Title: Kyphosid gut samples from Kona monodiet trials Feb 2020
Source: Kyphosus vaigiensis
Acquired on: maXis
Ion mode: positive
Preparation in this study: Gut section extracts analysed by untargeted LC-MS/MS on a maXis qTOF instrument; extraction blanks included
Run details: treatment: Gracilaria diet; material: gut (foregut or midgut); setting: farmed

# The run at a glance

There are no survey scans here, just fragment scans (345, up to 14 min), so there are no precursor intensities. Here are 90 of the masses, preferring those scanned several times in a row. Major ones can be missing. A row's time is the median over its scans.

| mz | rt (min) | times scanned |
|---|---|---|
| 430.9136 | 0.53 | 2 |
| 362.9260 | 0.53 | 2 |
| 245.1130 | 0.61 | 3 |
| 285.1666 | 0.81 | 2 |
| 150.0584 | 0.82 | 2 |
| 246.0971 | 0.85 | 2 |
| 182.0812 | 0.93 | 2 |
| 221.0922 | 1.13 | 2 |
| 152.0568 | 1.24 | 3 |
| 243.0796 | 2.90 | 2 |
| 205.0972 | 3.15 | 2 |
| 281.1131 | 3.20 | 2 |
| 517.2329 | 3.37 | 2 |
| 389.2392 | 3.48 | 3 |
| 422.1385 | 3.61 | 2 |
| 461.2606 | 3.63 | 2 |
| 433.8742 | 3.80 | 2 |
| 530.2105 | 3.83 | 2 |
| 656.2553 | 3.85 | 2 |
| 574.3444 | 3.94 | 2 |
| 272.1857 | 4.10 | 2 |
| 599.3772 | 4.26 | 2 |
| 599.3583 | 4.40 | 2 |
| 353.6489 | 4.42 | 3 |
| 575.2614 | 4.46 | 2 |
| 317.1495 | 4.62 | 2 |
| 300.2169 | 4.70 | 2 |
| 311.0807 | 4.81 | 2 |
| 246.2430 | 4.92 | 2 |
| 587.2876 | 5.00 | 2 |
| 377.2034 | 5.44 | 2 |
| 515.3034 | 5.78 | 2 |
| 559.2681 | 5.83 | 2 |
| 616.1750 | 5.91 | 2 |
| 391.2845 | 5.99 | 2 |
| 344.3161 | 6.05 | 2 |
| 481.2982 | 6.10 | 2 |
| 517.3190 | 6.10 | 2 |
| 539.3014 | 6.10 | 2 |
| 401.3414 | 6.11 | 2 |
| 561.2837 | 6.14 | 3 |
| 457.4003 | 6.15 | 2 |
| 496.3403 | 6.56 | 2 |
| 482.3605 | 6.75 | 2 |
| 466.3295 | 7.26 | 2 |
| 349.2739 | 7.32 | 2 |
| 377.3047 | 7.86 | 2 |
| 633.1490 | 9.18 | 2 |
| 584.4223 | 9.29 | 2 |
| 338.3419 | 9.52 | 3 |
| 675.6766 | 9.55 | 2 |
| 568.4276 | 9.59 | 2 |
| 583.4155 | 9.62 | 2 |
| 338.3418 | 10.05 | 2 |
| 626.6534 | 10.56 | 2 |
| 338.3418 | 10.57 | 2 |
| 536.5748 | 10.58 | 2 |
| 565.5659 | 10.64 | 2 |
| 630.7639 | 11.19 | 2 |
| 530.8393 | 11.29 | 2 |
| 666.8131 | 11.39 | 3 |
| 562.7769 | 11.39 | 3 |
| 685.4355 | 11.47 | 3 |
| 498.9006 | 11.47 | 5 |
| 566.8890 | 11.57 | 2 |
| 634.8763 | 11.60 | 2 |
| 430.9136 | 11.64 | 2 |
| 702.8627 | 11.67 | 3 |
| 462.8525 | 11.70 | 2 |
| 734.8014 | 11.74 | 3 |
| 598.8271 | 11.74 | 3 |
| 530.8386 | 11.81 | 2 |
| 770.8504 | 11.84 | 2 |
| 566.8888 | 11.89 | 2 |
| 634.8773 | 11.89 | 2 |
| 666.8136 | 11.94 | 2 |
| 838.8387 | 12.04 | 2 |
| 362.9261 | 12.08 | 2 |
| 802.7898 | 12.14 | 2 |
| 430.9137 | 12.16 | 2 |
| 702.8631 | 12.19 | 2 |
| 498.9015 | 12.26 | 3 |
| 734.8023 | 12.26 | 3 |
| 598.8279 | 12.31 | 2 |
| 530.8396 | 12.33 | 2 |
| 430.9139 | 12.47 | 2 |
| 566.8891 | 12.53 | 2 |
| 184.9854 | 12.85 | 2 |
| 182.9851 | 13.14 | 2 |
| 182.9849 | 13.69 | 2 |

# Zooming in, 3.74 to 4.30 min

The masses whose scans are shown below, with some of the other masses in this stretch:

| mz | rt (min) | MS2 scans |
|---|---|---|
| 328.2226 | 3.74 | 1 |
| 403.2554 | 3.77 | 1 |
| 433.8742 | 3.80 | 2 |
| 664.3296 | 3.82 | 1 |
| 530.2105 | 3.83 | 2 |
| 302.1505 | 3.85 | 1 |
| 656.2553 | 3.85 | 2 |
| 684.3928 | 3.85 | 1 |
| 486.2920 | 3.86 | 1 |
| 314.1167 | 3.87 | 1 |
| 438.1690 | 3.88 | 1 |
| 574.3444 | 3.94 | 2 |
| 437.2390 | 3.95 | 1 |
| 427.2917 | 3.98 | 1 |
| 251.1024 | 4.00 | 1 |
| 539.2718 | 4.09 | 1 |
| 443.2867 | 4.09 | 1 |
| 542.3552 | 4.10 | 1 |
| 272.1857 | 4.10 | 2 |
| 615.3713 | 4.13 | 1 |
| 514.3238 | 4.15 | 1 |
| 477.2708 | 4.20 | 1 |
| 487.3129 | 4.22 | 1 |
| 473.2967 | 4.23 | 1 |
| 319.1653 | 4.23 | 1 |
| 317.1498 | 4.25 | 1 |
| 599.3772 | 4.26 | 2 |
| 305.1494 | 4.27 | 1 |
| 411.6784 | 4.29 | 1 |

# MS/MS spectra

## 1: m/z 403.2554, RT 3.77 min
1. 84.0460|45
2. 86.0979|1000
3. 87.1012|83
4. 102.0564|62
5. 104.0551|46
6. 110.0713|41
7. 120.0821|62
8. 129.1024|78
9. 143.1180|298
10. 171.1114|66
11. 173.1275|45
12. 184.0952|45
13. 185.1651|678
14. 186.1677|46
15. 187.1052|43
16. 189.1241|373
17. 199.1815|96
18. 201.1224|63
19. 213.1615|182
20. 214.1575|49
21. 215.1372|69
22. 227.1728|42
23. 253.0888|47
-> Likely formula C18H34N4O6 ([M+H]+, ion C18H35N4O6+). A better scan would help confirm this. Confidence 0.71.
Assigned peaks:
199.1815 C11H23N2O+
189.1241 C8H17N2O3+
185.1651 C10H21N2O+
143.1180 C7H15N2O+
129.1024 C6H13N2O+
120.0821 C8H10N+
110.0713 C5H8N3+

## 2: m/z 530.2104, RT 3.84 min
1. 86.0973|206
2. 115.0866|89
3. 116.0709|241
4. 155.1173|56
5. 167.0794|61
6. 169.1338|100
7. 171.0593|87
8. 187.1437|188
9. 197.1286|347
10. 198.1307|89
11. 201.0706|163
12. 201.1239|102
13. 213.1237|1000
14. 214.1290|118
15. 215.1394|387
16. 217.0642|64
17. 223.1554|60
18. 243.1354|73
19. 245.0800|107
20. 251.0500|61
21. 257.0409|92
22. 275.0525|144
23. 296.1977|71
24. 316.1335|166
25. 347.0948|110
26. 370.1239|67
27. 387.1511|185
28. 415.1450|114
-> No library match. No confident formula. Small ions: 169.1338 C9H17N2O+, 116.0709 C5H10NO2+, 115.0866 C5H11N2O+.

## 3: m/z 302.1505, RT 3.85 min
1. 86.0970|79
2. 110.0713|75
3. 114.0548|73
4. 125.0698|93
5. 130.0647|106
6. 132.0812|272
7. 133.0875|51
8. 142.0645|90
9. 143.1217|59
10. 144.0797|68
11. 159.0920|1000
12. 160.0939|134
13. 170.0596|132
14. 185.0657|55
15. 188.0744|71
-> [M+H]+ of C16H19N3O3; a weak lead is trp-pro, NC(Cc1c[nH]c2ccccc12)C(=O)N1CCCC1C(=O)O or something close to it. A better scan would help confirm this. Confidence 0.63.
Assigned peaks:
159.0920 C10H11N2+ (loss of C6H9NO3)
132.0812 C9H10N+ (loss of C7H10N2O3)
130.0647 C9H8N+ (loss of C7H12N2O3)
114.0548 C5H8NO2+ (loss of C11H12N2O)
110.0713 C5H8N3+ (loss of C11H12O3)
86.0970 C5H12N+

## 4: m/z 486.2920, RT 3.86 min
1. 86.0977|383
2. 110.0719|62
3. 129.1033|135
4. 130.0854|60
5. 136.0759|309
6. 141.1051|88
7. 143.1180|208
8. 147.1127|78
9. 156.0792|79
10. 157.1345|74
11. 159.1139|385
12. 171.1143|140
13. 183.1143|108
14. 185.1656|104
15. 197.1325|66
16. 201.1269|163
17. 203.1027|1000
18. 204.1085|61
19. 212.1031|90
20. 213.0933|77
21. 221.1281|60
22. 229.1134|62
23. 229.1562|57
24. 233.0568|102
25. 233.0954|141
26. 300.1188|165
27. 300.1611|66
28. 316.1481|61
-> Best ion formula, uncertain: C22H40N5O7+. Confidence 0.54.
Assigned peaks:
233.0954 C15H11N3+•
233.0568 C11H9N2O4+
229.1562 C11H21N2O3+
212.1031 C9H14N3O3+
203.1027 C8H15N2O4+
201.1269 C12H15N3+•
197.1325 C15H17+
185.1656 C10H21N2O+
183.1143 C9H15N2O2+
159.1139 C7H15N2O2+
157.1345 C8H17N2O+
147.1127 C6H15N2O2+
143.1180 C7H15N2O+
136.0759 C8H10NO+
129.1033 C6H13N2O+
110.0719 C5H8N3+
86.0977 C5H12N+

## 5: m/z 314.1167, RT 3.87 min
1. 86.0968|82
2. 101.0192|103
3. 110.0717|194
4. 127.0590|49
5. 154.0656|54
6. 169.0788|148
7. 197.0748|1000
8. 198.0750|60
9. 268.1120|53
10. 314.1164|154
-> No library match. Candidate ion formulas, none certain: C13H20N3O4S+, score 0.86. If right, neutral C13H19N3O4S, [M+H]+. If C13H20N3O4S+: fragment formulas: 268.1120 C12H18N3O2S+, 197.0748 C9H13N2OS+, 127.0590 C7H11S+, 110.0717 C5H8N3+, 86.0968 C5H12N+.

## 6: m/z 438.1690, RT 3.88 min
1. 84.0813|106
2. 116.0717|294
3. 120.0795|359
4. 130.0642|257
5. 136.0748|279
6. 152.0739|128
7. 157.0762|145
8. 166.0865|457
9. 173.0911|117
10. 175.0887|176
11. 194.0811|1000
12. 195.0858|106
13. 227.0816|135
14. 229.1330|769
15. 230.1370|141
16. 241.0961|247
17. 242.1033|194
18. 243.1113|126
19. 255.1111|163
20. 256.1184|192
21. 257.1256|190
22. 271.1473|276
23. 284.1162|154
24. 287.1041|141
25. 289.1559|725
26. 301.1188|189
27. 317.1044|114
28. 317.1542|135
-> Best ion formula, uncertain: C20H28N3O6S+. Confidence 0.52.
Assigned peaks:
317.1542 C14H25N2O4S+ (loss of C6H3NO2)
317.1044 C12H19N3O5S+•
301.1188 C16H17N2O4+ (loss of C4H11NO2S)
289.1559 C16H21N2O3+ (loss of C4H7NO3S)
287.1041 C15H15N2O4+ (loss of C5H13NO2S)
256.1184 C12H18NO5+ (loss of C8H10N2OS)
255.1111 C12H17NO5+•
243.1113 C11H17NO5+•
242.1033 C11H16NO5+ (loss of C9H12N2OS)
241.0961 C11H15NO5+•
227.0816 C13H11N2O2+
194.0811 C10H12NO3+
166.0865 C9H12NO2+
157.0762 C10H9N2+
152.0739 C5H14NO2S+
116.0717 C5H10NO2+
84.0813 C5H10N+
Possible structures for C20H27N3O6S [M+H]+ (probability):
CCc1c(C(=O)Nc2cc(S(=O)(=O)N(CC)CC)ccc2O)[nH]c(C)c1C(=O)CO: 15%
none of these: 85%

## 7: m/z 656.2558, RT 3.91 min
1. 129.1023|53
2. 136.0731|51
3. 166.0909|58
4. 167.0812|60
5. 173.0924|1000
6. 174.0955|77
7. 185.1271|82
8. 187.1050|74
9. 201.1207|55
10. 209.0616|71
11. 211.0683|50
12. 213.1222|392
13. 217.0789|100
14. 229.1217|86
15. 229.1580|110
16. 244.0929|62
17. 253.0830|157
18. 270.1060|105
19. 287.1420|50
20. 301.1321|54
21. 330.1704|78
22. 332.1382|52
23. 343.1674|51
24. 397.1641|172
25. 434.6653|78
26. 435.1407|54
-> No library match. No confident formula. Small ions: 173.0924 C7H13N2O3+, 129.1023 C6H13N2O+.

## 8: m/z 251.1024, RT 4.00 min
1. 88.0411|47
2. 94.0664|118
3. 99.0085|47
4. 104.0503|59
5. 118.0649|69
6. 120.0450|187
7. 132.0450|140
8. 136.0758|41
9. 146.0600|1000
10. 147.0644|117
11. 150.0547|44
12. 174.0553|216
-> Likely 2-acetamido-4-(2-aminophenyl)-4-oxobutanoic acid, CC(=O)NC(CC(=O)c1ccccc1N)C(=O)O (C12H14N2O4, [M+H]+). Confidence 0.85. Likely class: Organooxygen compounds.
Assigned peaks:
174.0553 C10H8NO2+ (loss of C2H7NO2)
150.0547 C8H8NO2+ (loss of C4H7NO2)
146.0600 C9H8NO+ (loss of C3H7NO3)
136.0758 C8H10NO+ (*CC(=O)c1ccccc1N)
132.0450 C8H6NO+ (loss of C4H9NO3)
120.0450 C7H6NO+ (*C(=O)c1ccccc1N)
118.0649 C8H8N+ (loss of C4H7NO4)
104.0503 C7H6N+ (loss of C5H9NO4)
99.0085 C4H3O3+ (loss of C8H12N2O)
Possible structures for C12H14N2O4 [M+H]+ (probability):
2-acetamido-4-(2-aminophenyl)-4-oxobutanoic acid, CC(=O)NC(CC(=O)c1ccccc1N)C(=O)O: 85%
none of these: 15%

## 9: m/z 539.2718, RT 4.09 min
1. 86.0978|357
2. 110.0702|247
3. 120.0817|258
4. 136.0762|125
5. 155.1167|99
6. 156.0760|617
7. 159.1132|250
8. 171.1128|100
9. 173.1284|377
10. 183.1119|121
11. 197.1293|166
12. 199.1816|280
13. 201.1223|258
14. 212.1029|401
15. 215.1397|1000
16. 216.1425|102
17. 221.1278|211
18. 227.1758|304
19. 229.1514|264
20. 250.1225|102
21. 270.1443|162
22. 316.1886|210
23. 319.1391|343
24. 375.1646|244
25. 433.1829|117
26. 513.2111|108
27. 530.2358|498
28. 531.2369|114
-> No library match. No confident formula. Small ions: 159.1132 C7H15N2O2+, 136.0762 C8H10NO+.

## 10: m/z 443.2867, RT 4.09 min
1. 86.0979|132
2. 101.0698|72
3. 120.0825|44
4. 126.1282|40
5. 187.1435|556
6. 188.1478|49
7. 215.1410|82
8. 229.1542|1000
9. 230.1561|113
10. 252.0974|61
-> Composition C21H39N4O6+; not identified further. A better scan would help confirm this.

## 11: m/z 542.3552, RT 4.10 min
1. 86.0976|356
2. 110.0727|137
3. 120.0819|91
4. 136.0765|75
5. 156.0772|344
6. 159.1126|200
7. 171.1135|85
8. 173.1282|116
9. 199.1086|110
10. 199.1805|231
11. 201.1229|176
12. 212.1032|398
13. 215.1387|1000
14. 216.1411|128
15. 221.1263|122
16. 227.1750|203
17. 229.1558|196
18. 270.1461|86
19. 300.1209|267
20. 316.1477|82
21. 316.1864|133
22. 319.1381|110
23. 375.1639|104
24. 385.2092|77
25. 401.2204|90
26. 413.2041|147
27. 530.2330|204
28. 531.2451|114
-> Best ion formula, uncertain: C26H48N5O7+. Confidence 0.76.
Assigned peaks:
413.2041 C18H29N4O7+ (loss of C8H19N)
385.2092 C17H29N4O6+ (loss of C9H19NO)
319.1381 C12H21N3O7+•
270.1461 C12H20N3O4+
229.1558 C11H21N2O3+
212.1032 C9H14N3O3+
199.1805 C11H23N2O+
199.1086 C9H15N2O3+
173.1282 C8H17N2O2+
171.1135 C8H15N2O2+
159.1126 C7H15N2O2+
156.0772 C6H10N3O2+
136.0765 C8H10NO+
120.0819 C8H10N+
86.0976 C5H12N+

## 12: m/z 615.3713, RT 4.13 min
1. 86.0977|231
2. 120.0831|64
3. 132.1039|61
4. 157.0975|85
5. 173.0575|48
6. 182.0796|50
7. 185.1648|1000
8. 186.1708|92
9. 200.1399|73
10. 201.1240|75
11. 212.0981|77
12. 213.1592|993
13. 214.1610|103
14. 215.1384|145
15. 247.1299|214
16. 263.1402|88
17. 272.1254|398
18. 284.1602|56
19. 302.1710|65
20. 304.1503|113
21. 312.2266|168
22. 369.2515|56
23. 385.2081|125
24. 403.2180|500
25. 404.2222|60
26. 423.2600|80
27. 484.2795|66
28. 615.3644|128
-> Best ion formula, uncertain: C28H51N6O9+. Confidence 0.84.
Assigned peaks:
423.2600 C20H39O9+ (loss of C8H12N6)
369.2515 C18H33N4O4+
272.1254 C11H18N3O5+
263.1402 C14H19N2O3+
247.1299 C10H19N2O5+
201.1240 C9H17N2O3+
200.1399 C9H18N3O2+
185.1648 C10H21N2O+
173.0575 C7H5N6+
157.0975 C7H13N2O2+

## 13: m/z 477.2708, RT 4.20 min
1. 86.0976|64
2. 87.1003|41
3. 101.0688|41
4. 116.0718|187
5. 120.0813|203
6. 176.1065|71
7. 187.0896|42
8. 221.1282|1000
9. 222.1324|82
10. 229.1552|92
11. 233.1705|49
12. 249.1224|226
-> Composition C24H37N4O6+; not identified further. Confidence 0.99. Likely class: Polypeptides.
Assigned peaks:
229.1552 C11H21N2O3+
221.1282 C12H17N2O2+
120.0813 C8H10N+
116.0718 C5H10NO2+
86.0976 C5H12N+

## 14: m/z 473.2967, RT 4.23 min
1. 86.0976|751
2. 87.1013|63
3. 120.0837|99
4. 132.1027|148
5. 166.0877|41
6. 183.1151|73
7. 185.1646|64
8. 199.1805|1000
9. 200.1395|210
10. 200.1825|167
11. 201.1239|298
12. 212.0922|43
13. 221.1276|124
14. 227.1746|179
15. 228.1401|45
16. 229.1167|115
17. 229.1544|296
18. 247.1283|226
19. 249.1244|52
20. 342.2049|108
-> Likely formula C22H40N4O7 ([M+H]+, ion C22H41N4O7+). Confidence 0.91. Likely class: Polypeptides.
Assigned peaks:
342.2049 C18H30O6+•
249.1244 C13H17N2O3+
229.1544 C11H21N2O3+
212.0922 C10H14NO4+
201.1239 C9H17N2O3+
200.1395 C9H18N3O2+
199.1805 C11H23N2O+
185.1646 C10H21N2O+
166.0877 C9H12NO2+
132.1027 C6H14NO2+
86.0976 C5H12N+

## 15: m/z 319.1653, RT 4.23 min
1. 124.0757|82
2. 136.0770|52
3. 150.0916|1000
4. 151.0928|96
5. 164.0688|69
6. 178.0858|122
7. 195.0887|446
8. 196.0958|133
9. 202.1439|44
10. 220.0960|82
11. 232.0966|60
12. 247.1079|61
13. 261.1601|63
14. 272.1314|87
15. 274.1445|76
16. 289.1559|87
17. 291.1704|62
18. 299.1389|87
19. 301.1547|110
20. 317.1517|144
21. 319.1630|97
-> Composition C17H23N2O4+; not identified further. Confidence 0.93.
Assigned peaks:
319.1630 C17H23N2O4+ (precursor)
301.1547 C17H21N2O3+ (loss of H2O)
291.1704 C16H23N2O3+ (loss of CO)
289.1559 C16H21N2O3+ (loss of CH2O)
274.1445 C16H20NO3+ (loss of CH3NO)
261.1601 C15H21N2O2+ (loss of C2H2O2)
247.1079 C13H15N2O3+ (loss of C4H8O)
232.0966 C13H14NO3+ (loss of C4H9NO)
195.0887 C10H13NO3+•
150.0916 C9H12NO+ (loss of C8H11NO3)
136.0770 C8H10NO+ (loss of C9H13NO3)
124.0757 C7H10NO+ (loss of C10H13NO3)

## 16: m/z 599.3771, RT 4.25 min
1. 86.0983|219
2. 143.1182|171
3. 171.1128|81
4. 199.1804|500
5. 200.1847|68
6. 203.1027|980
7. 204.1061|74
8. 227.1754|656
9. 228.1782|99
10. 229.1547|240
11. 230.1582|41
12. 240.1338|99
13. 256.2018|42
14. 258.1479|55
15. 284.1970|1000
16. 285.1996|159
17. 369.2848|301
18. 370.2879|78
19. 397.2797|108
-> Likely formula C28H50N6O8 ([M+H]+, ion C28H51N6O8+). Confidence 0.84. Likely class: Polypeptides.
Assigned peaks:
284.1970 C14H26N3O3+
229.1547 C11H21N2O3+
227.1754 C12H23N2O2+
203.1027 C8H15N2O4+
199.1804 C11H23N2O+
171.1128 C8H15N2O2+
143.1182 C7H15N2O+

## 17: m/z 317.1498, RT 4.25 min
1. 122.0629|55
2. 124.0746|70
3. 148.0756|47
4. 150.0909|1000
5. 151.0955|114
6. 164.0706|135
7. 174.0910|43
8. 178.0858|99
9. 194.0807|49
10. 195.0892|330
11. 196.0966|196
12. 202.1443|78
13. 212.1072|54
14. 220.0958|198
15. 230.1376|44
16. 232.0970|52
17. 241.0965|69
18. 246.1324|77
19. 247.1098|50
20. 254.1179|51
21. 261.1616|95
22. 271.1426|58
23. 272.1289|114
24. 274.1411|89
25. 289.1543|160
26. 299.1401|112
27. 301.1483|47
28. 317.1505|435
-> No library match. No confident formula. Precursor loses H2O to 299.1401, CH3NO to 272.1289.

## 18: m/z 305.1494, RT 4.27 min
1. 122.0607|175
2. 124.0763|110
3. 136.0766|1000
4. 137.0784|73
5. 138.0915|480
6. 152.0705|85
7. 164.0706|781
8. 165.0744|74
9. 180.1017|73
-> Composition C16H21N2O4+; not identified further. Confidence 0.98.
Assigned peaks:
180.1017 C10H14NO2+ (loss of C6H7NO2)
164.0706 C9H10NO2+ (loss of C7H11NO2)
152.0705 C8H10NO2+ (loss of C8H11NO2)
138.0915 C8H12NO+ (loss of C8H9NO3)
136.0766 C8H10NO+ (loss of C8H11NO3)
124.0763 C7H10NO+ (loss of C9H11NO3)
122.0607 C7H8NO+ (loss of C9H13NO3)

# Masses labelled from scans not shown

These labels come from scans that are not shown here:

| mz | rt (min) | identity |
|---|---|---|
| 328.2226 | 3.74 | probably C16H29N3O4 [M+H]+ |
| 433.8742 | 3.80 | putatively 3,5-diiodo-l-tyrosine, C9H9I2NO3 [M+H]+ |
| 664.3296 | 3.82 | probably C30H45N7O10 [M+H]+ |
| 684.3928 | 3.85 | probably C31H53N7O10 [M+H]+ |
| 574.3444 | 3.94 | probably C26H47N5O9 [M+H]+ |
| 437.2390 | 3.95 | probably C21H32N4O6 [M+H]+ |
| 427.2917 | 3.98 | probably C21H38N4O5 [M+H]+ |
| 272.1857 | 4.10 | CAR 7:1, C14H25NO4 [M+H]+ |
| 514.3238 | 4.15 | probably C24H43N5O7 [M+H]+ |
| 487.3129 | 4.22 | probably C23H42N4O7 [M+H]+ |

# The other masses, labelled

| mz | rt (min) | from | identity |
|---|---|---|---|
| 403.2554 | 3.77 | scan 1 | probably C18H34N4O6 [M+H]+ |
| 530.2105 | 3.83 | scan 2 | not assigned |
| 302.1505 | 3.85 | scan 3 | tentatively trp-pro or an isomer, C16H19N3O3 [M+H]+ |
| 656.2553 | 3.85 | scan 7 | not assigned |
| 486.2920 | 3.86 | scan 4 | tentatively C22H40N5O7+ |
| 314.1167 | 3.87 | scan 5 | not assigned |
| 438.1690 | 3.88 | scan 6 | tentatively C20H28N3O6S+ |
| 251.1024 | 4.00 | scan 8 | likely 2-acetamido-4-(2-aminophenyl)-4-oxobutanoic acid, C12H14N2O4 [M+H]+ |
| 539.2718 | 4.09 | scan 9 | not assigned |
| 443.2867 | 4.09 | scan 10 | probably C21H39N4O6+ |
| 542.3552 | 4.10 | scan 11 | tentatively C26H48N5O7+ |
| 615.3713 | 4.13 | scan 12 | tentatively C28H51N6O9+ |
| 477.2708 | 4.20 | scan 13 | C24H37N4O6+ |
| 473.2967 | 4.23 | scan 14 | probably C22H40N4O7 [M+H]+ |
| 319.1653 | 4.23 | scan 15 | C17H23N2O4+ |
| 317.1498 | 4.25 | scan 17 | not assigned |
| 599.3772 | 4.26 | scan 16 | probably C28H50N6O8 [M+H]+ |
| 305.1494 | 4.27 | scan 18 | C16H21N2O4+ |
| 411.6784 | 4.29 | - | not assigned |